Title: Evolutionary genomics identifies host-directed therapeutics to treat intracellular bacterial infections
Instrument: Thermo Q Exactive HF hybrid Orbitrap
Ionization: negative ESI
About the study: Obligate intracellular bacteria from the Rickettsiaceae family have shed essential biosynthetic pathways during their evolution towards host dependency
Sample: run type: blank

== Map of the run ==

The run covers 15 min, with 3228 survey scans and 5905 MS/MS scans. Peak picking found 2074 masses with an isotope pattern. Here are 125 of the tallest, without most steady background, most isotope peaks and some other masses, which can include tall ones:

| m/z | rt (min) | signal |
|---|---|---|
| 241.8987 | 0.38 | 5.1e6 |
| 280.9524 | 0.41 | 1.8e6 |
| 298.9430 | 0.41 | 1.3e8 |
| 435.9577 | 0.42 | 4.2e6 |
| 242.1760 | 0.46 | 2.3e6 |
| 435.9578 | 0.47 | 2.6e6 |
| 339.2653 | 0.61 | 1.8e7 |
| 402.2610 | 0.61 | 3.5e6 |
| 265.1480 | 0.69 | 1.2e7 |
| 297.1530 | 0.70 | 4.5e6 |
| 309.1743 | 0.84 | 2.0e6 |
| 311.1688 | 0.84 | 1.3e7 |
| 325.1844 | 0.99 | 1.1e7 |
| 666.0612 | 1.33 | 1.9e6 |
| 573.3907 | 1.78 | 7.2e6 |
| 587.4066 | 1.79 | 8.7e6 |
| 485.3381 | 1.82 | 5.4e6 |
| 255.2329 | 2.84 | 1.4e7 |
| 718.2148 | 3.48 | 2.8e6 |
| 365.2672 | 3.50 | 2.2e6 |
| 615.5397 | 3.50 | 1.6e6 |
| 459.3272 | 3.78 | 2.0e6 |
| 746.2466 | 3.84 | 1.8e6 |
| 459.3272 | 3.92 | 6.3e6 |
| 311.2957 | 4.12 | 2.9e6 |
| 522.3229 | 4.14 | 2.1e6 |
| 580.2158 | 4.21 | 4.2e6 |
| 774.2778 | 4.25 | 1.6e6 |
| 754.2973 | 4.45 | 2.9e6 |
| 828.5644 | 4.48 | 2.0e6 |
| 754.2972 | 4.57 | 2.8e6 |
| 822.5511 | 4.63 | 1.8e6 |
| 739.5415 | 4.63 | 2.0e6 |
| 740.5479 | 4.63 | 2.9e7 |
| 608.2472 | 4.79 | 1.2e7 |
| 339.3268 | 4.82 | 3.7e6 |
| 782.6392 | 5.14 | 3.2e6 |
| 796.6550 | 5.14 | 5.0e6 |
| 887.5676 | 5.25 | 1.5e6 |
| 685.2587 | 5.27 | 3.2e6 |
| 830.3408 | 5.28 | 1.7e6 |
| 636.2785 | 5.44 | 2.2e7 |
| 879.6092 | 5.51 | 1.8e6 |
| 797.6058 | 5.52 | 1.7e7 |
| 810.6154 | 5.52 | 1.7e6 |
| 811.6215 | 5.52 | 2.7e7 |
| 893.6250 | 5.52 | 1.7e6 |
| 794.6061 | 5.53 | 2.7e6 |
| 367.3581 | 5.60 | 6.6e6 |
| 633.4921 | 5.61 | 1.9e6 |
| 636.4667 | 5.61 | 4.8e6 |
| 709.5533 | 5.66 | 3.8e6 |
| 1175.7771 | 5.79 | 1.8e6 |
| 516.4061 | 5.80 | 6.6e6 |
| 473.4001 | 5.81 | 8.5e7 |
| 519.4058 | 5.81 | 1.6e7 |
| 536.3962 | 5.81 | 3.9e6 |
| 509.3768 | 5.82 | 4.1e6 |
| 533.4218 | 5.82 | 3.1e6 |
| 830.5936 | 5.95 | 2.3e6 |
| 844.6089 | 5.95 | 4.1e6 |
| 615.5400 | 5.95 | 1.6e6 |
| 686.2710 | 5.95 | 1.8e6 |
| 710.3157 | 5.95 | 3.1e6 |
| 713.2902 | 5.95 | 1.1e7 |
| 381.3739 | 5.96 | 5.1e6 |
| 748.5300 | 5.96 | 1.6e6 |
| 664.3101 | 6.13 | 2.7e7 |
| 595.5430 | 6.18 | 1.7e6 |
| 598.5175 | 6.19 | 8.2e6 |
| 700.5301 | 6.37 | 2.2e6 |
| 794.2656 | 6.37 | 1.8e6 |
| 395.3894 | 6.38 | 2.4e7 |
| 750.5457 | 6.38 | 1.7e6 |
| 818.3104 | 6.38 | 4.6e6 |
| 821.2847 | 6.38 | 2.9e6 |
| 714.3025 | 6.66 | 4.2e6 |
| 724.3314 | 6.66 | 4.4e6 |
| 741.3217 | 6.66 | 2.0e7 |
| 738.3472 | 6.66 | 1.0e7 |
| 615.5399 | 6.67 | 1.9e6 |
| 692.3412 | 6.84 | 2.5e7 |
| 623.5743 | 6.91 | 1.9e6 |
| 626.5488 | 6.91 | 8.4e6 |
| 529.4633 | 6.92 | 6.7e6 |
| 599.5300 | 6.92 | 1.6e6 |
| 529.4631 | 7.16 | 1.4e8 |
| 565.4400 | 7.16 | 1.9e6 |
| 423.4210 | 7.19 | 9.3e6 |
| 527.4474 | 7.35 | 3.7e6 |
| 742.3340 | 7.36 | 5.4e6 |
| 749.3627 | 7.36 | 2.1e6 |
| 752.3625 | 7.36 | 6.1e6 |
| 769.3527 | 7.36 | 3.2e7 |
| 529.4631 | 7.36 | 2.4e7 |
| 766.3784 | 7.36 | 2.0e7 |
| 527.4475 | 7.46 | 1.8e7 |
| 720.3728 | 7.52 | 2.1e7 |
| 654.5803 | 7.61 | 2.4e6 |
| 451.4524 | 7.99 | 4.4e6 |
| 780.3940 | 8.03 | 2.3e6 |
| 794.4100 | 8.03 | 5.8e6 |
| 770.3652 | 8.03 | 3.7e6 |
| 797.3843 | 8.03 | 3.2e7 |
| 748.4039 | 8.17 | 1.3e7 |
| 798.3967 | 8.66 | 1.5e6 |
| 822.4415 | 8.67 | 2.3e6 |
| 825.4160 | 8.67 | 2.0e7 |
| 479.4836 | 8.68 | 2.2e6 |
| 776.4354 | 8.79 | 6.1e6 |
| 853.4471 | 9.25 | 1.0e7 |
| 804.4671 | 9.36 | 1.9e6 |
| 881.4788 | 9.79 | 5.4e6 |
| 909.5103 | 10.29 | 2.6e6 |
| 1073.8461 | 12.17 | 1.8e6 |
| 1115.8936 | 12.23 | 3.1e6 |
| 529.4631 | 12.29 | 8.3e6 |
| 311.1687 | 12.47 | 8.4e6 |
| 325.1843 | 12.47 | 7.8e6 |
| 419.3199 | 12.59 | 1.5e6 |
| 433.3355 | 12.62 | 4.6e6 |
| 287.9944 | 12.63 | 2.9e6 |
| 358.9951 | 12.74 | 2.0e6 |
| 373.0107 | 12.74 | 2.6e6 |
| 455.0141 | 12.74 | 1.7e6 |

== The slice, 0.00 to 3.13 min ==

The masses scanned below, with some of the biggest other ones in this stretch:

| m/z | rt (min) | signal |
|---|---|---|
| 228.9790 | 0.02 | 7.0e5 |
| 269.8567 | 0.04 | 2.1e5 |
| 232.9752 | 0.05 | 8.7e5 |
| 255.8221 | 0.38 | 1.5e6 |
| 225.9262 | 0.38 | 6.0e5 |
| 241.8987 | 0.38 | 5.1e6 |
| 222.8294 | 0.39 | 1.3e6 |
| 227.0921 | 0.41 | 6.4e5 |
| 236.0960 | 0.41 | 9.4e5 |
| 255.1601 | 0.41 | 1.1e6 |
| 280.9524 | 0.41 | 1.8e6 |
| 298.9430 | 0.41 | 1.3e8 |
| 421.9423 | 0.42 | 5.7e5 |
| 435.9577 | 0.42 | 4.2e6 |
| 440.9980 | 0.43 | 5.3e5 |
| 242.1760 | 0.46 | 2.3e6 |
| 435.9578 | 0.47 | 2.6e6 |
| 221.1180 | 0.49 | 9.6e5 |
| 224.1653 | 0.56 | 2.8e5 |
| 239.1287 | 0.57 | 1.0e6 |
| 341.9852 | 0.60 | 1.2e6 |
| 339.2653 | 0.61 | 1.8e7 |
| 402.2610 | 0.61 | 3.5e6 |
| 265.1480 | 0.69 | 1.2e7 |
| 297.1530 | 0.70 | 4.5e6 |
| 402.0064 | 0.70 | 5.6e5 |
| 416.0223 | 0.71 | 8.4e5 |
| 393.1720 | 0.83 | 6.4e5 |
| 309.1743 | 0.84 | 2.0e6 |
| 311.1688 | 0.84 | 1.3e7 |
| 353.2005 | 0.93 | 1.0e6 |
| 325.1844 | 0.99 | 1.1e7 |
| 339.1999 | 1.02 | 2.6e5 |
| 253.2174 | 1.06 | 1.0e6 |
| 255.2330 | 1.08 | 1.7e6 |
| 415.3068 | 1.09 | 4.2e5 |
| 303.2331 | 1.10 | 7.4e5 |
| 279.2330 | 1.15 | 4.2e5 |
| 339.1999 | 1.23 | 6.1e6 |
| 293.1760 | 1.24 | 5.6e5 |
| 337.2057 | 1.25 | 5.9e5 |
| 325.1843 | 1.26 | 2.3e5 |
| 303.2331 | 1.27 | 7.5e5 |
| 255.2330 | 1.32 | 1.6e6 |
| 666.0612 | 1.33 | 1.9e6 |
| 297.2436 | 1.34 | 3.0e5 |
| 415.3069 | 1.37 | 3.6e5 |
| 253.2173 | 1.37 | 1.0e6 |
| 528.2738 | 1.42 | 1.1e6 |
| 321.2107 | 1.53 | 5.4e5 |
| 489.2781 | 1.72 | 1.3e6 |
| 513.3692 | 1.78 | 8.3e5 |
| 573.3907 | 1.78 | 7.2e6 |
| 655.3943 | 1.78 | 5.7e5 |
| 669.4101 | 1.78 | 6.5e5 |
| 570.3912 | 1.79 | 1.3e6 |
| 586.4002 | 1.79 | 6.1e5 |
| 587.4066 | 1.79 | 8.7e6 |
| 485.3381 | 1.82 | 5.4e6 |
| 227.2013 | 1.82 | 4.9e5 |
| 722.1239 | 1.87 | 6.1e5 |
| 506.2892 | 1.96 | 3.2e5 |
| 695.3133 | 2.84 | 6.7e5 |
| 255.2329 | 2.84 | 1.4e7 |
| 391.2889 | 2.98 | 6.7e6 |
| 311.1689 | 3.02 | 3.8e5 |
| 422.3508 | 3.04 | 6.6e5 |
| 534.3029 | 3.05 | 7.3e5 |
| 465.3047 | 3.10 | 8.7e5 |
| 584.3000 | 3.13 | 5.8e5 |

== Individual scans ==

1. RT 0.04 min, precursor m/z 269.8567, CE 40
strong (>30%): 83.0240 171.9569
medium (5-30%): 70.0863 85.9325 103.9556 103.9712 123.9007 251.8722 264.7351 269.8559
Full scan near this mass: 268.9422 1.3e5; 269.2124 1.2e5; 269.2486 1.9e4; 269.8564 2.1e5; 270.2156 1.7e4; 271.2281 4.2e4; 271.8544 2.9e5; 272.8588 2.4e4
Reads as inorganic or metal-containing ion.

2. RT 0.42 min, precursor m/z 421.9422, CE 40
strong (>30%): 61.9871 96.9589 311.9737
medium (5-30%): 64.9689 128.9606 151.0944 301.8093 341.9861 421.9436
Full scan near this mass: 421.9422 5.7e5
Reads as inorganic or metal-containing ion.

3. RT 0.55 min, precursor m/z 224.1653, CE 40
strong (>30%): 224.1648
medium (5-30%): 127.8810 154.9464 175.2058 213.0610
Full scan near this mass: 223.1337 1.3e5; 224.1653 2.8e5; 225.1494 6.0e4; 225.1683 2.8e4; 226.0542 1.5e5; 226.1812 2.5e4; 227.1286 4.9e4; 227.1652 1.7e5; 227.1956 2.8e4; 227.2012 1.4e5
Ion formula probably C13H22NO2-. Another ion of the same compound would help confirm this.

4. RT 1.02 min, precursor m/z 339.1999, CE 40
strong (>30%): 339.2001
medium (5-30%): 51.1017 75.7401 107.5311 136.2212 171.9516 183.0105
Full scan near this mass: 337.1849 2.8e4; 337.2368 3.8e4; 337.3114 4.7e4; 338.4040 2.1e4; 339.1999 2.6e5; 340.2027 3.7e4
Ion formula probably C19H31O3S-. A better scan would help confirm this.

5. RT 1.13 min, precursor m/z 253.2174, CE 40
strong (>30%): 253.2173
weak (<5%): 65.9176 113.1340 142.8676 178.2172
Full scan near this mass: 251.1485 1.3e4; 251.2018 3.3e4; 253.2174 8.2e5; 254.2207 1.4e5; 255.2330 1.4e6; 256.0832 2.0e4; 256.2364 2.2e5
Ion formula probably C16H29O2-.

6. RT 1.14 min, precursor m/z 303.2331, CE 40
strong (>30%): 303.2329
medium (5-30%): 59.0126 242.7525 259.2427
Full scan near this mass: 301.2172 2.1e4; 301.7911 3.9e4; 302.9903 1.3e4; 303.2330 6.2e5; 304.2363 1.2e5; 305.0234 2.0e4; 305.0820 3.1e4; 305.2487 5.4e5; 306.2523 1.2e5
C20H31O2-; most likely C20H32O2 as [M-H]-. No structure assigned.

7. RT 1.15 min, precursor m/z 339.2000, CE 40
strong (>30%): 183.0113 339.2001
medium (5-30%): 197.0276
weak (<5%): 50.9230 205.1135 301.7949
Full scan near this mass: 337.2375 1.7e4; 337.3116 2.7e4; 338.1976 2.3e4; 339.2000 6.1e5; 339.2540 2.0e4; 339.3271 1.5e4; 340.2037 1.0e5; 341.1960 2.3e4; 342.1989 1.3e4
C19H31O3S-; most likely C19H32O3S as [M-H]-. No structure assigned.
Structure candidates for C19H32O3S [M-H]-, most likely first: 12% 4-tridecan-3-ylbenzenesulfonic acid, CCCCCCCCCCC(CC)c1ccc(S(=O)(=O)O)cc1 | 5% 4-tridecan-6-ylbenzenesulfonic acid, CCCCCCCC(CCCCC)c1ccc(S(=O)(=O)O)cc1 | 4% 4-tridecylbenzenesulfonic acid, CCCCCCCCCCCCCc1ccc(S(=O)(=O)O)cc1 | 3% 4-(5-methyldodecan-3-yl)benzenesulfonic acid, CCCCCCCC(C)CC(CC)c1ccc(S(=O)(=O)O)cc1 | 3% 4-(5-methyldodecan-6-yl)benzenesulfonic acid, CCCCCCC(c1ccc(S(=O)(=O)O)cc1)C(C)CCCC | 73% not listed
Peak formulas, by exact mass: 183.0113: C8H7O3S- | 197.0276: C9H9O3S- | 339.2001: C19H31O3S- precursor

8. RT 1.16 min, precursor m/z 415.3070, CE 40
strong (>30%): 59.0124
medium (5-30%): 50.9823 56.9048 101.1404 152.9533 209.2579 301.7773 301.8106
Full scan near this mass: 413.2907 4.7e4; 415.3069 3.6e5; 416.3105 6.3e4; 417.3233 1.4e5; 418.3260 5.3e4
Ion formula probably C23H43O6-. A better scan would help confirm this. Some main peaks are unassigned, so the spectrum may be mixed.

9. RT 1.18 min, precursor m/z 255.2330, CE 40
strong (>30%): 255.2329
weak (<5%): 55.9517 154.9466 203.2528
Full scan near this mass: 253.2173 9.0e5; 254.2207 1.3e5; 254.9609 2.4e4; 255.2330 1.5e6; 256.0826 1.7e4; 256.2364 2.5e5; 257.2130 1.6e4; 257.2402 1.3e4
Ion formula probably C16H31O2-.

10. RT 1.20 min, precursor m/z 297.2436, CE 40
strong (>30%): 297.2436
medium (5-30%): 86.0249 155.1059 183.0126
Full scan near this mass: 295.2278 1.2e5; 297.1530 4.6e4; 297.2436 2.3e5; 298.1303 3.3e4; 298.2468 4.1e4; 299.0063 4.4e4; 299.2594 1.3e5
The ion is C18H33O3-.

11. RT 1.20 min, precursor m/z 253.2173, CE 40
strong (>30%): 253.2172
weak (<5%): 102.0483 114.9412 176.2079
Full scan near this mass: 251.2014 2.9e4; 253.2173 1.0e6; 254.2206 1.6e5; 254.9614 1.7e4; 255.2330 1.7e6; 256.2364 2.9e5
Ion formula probably C16H29O2-.

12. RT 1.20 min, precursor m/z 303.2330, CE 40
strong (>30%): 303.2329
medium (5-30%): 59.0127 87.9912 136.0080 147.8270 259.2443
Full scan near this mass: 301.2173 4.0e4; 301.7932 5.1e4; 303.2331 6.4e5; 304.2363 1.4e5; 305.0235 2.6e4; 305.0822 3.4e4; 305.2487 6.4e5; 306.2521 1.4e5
C20H31O2-; most likely C20H32O2 as [M-H]-. No structure assigned.

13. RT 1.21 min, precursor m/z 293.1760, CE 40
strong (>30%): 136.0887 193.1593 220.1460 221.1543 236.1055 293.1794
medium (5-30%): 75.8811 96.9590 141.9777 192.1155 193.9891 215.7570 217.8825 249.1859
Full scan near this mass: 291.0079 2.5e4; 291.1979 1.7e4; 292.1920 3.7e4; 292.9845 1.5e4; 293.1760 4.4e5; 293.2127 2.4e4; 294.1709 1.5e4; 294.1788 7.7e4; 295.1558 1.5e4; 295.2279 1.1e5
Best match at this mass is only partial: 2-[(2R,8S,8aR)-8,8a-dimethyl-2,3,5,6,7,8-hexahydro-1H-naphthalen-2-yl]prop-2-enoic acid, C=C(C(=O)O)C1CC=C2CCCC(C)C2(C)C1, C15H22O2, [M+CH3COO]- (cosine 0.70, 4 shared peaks). Formula candidates: C17H25O4-, score 0.90. Assuming C17H25O4-: assigned ions: 249.1859 C16H25O2-, 221.1543 C14H21O2-, 193.1593 C13H21O-. Losses from the precursor: CO2 to 249.1859.

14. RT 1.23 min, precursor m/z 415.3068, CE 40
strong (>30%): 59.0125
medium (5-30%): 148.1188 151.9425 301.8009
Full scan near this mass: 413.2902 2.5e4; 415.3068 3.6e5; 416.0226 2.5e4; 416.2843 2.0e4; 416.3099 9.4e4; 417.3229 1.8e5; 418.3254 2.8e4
Ion formula probably C23H43O6-.

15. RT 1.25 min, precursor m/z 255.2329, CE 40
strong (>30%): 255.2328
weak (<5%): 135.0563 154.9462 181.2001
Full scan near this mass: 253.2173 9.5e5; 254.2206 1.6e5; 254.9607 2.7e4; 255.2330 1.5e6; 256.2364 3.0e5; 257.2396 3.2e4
Ion formula probably C16H31O2-.

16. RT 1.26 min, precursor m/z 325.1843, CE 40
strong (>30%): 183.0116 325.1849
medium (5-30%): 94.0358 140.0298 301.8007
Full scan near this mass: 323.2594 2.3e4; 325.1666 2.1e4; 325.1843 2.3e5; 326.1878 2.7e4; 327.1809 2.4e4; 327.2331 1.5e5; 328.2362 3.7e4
C18H29O3S-; most likely C18H30O3S as [M-H]-. No structure assigned. Class: Benzene and substituted derivatives.
Structure candidates for C18H30O3S [M-H]-, most likely first: 26% Dodecylbenzenesulfonic acid, CCCCCCCCCCCCc1ccc(S(=O)(=O)O)cc1 | 11% 4-dodecan-3-ylbenzenesulfonic acid, CCCCCCCCCC(CC)c1ccc(S(=O)(=O)O)cc1 | 9% 2-dodecylbenzenesulfonic acid, CCCCCCCCCCCCc1ccccc1S(=O)(=O)O | 54% not listed
Peak formulas, by exact mass: 140.0298: C7H8OS-• | 183.0116: C8H7O3S- | 325.1849: C18H29O3S- precursor

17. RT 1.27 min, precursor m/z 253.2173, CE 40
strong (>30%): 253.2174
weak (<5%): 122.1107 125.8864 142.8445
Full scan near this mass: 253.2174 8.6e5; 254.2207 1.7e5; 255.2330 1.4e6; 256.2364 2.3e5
Ion formula probably C16H29O2-.

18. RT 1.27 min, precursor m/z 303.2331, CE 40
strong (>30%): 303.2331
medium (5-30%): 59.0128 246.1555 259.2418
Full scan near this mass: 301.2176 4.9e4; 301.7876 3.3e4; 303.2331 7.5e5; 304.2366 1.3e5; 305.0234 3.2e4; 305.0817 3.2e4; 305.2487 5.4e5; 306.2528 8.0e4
The ion is C20H31O2-. A better scan would help confirm this.

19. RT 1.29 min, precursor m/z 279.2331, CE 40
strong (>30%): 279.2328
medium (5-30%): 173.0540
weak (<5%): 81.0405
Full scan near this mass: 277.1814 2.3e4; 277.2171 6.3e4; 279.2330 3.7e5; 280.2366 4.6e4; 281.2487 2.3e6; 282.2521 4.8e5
Ion formula probably C18H31O2-. Another ion of the same compound would help confirm this.

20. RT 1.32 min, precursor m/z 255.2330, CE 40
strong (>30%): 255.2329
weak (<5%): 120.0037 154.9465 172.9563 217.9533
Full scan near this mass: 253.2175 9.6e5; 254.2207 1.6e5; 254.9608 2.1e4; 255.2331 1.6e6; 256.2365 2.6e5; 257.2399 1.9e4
Ion formula probably C16H31O2-.

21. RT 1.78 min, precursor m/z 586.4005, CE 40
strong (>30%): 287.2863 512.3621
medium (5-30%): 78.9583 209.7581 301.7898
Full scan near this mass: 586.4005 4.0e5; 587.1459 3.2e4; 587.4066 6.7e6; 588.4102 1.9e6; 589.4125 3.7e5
Unknown.

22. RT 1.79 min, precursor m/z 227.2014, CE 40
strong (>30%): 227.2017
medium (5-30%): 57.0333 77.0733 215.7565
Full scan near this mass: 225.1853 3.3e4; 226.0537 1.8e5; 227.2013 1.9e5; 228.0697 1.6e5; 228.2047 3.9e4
Ion formula probably C14H27O2-.

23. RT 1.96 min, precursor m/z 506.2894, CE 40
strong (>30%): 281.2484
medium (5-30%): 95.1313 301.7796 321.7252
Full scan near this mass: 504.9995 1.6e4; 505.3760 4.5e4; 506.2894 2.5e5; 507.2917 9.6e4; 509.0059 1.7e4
C24H45NO8P-; most likely C24H46NO8P as [M-H]-. No structure assigned. Class: Glycerophospholipids. A better scan would help confirm this.
Peak formulas, by exact mass: 281.2484: C18H33O2-

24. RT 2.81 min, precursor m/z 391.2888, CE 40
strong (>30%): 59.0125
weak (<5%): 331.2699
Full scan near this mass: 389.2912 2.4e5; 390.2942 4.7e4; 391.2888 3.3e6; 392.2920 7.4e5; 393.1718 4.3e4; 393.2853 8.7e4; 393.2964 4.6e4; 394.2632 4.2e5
Ion formula probably C21H43O4S-. Another ion of the same compound would help confirm this.

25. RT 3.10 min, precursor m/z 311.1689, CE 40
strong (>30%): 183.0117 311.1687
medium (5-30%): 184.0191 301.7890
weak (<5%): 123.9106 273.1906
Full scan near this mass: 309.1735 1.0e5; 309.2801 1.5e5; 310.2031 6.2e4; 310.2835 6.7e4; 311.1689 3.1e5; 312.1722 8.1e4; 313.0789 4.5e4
Ion formula probably C17H27O3S-. Class: Benzene and substituted derivatives.
Structure candidates for C17H28O3S [M-H]-, most likely first: 22% 4-undecan-3-ylbenzenesulfonic acid, CCCCCCCCC(CC)c1ccc(S(=O)(=O)O)cc1 | 11% C11-LAS, CCCCCCC(CCCC)c1ccc(S(=O)(=O)O)cc1 | 8% 4-undecylbenzenesulfonic acid, CCCCCCCCCCCc1ccc(S(=O)(=O)O)cc1 | 3% 4-undecan-2-ylbenzenesulfonic acid, CCCCCCCCCC(C)c1ccc(S(=O)(=O)O)cc1 | 56% not listed
Peak formulas, by exact mass: 183.0117: C8H7O3S- | 184.0191: C8H8O3S-• | 311.1687: C17H27O3S- precursor

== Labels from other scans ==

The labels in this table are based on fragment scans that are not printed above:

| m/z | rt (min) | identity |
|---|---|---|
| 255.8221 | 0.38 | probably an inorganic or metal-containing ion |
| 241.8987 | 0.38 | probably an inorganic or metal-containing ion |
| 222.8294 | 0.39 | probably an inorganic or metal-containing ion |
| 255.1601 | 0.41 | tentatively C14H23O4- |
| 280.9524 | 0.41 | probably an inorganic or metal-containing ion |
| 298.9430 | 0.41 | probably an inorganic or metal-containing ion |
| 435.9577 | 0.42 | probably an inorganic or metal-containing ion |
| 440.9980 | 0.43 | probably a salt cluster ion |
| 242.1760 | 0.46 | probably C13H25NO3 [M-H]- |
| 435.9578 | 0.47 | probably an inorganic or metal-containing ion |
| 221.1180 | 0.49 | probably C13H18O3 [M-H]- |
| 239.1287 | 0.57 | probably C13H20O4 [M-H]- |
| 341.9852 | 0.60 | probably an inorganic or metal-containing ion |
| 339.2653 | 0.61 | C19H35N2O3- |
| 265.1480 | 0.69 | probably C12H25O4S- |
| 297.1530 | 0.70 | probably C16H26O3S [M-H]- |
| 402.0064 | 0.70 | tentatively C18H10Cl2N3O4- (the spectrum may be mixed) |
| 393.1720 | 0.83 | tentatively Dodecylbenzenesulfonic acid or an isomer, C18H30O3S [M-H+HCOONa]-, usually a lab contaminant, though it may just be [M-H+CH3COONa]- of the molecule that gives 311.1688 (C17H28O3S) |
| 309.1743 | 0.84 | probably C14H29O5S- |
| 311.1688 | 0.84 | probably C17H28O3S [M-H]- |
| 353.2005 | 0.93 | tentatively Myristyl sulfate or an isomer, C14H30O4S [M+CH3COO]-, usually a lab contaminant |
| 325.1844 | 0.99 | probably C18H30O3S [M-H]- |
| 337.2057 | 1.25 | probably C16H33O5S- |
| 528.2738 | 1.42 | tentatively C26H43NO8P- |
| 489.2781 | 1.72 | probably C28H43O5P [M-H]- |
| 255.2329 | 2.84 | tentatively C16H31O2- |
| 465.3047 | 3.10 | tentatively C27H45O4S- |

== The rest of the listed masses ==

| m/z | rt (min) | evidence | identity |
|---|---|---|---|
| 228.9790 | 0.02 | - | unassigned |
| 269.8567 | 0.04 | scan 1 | probably an inorganic or metal-containing ion |
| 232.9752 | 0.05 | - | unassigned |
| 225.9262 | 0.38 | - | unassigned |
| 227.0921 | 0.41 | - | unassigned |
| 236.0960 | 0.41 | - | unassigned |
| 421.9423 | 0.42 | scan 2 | probably an inorganic or metal-containing ion |
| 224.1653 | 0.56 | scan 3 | tentatively C13H22NO2- |
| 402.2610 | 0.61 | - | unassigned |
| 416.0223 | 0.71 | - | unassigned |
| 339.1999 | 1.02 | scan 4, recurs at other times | tentatively C19H31O3S- (perhaps background, or a peak's tail) |
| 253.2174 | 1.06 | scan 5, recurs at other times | tentatively C16H29O2- (perhaps background, or a peak's tail) |
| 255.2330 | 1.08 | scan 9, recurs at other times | tentatively C16H31O2- (perhaps background, or a peak's tail) |
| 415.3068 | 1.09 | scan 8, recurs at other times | tentatively C23H43O6- (the spectrum may be mixed) (perhaps background, or a peak's tail) |
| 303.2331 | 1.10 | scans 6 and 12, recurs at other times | probably C20H32O2 [M-H]- (perhaps background, or a peak's tail) |
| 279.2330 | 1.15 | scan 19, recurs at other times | tentatively C18H31O2- (perhaps background, or a peak's tail) |
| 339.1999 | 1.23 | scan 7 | probably C19H32O3S [M-H]- |
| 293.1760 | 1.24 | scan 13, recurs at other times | unassigned (perhaps background, or a peak's tail) |
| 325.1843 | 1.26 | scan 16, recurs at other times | probably C18H30O3S [M-H]- (perhaps background, or a peak's tail) |
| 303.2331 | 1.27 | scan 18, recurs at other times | probably C20H31O2- (perhaps background, or a peak's tail) |
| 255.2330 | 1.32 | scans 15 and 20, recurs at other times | tentatively C16H31O2- (perhaps background, or a peak's tail) |
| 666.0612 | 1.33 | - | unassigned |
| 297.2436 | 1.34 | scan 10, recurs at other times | probably C18H33O3- (perhaps background, or a peak's tail) |
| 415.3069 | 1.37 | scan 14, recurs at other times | tentatively C23H43O6- (perhaps background, or a peak's tail) |
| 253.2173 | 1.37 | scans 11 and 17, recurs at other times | tentatively C16H29O2- (perhaps background, or a peak's tail) |
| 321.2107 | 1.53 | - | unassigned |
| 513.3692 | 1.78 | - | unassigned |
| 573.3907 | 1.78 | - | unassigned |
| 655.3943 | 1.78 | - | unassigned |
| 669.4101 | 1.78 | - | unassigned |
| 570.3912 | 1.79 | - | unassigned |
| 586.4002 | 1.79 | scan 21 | unassigned |
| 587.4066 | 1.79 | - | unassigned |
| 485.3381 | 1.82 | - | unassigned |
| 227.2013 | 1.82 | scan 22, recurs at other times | tentatively C14H27O2- (perhaps background, or a peak's tail) |
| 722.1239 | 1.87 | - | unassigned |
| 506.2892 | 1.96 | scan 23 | probably C24H46NO8P [M-H]- |
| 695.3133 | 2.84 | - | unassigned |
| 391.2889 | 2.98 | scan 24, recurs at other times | tentatively C21H43O4S- (perhaps background, or a peak's tail) |
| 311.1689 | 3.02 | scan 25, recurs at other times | tentatively C17H27O3S- (perhaps background, or a peak's tail) |
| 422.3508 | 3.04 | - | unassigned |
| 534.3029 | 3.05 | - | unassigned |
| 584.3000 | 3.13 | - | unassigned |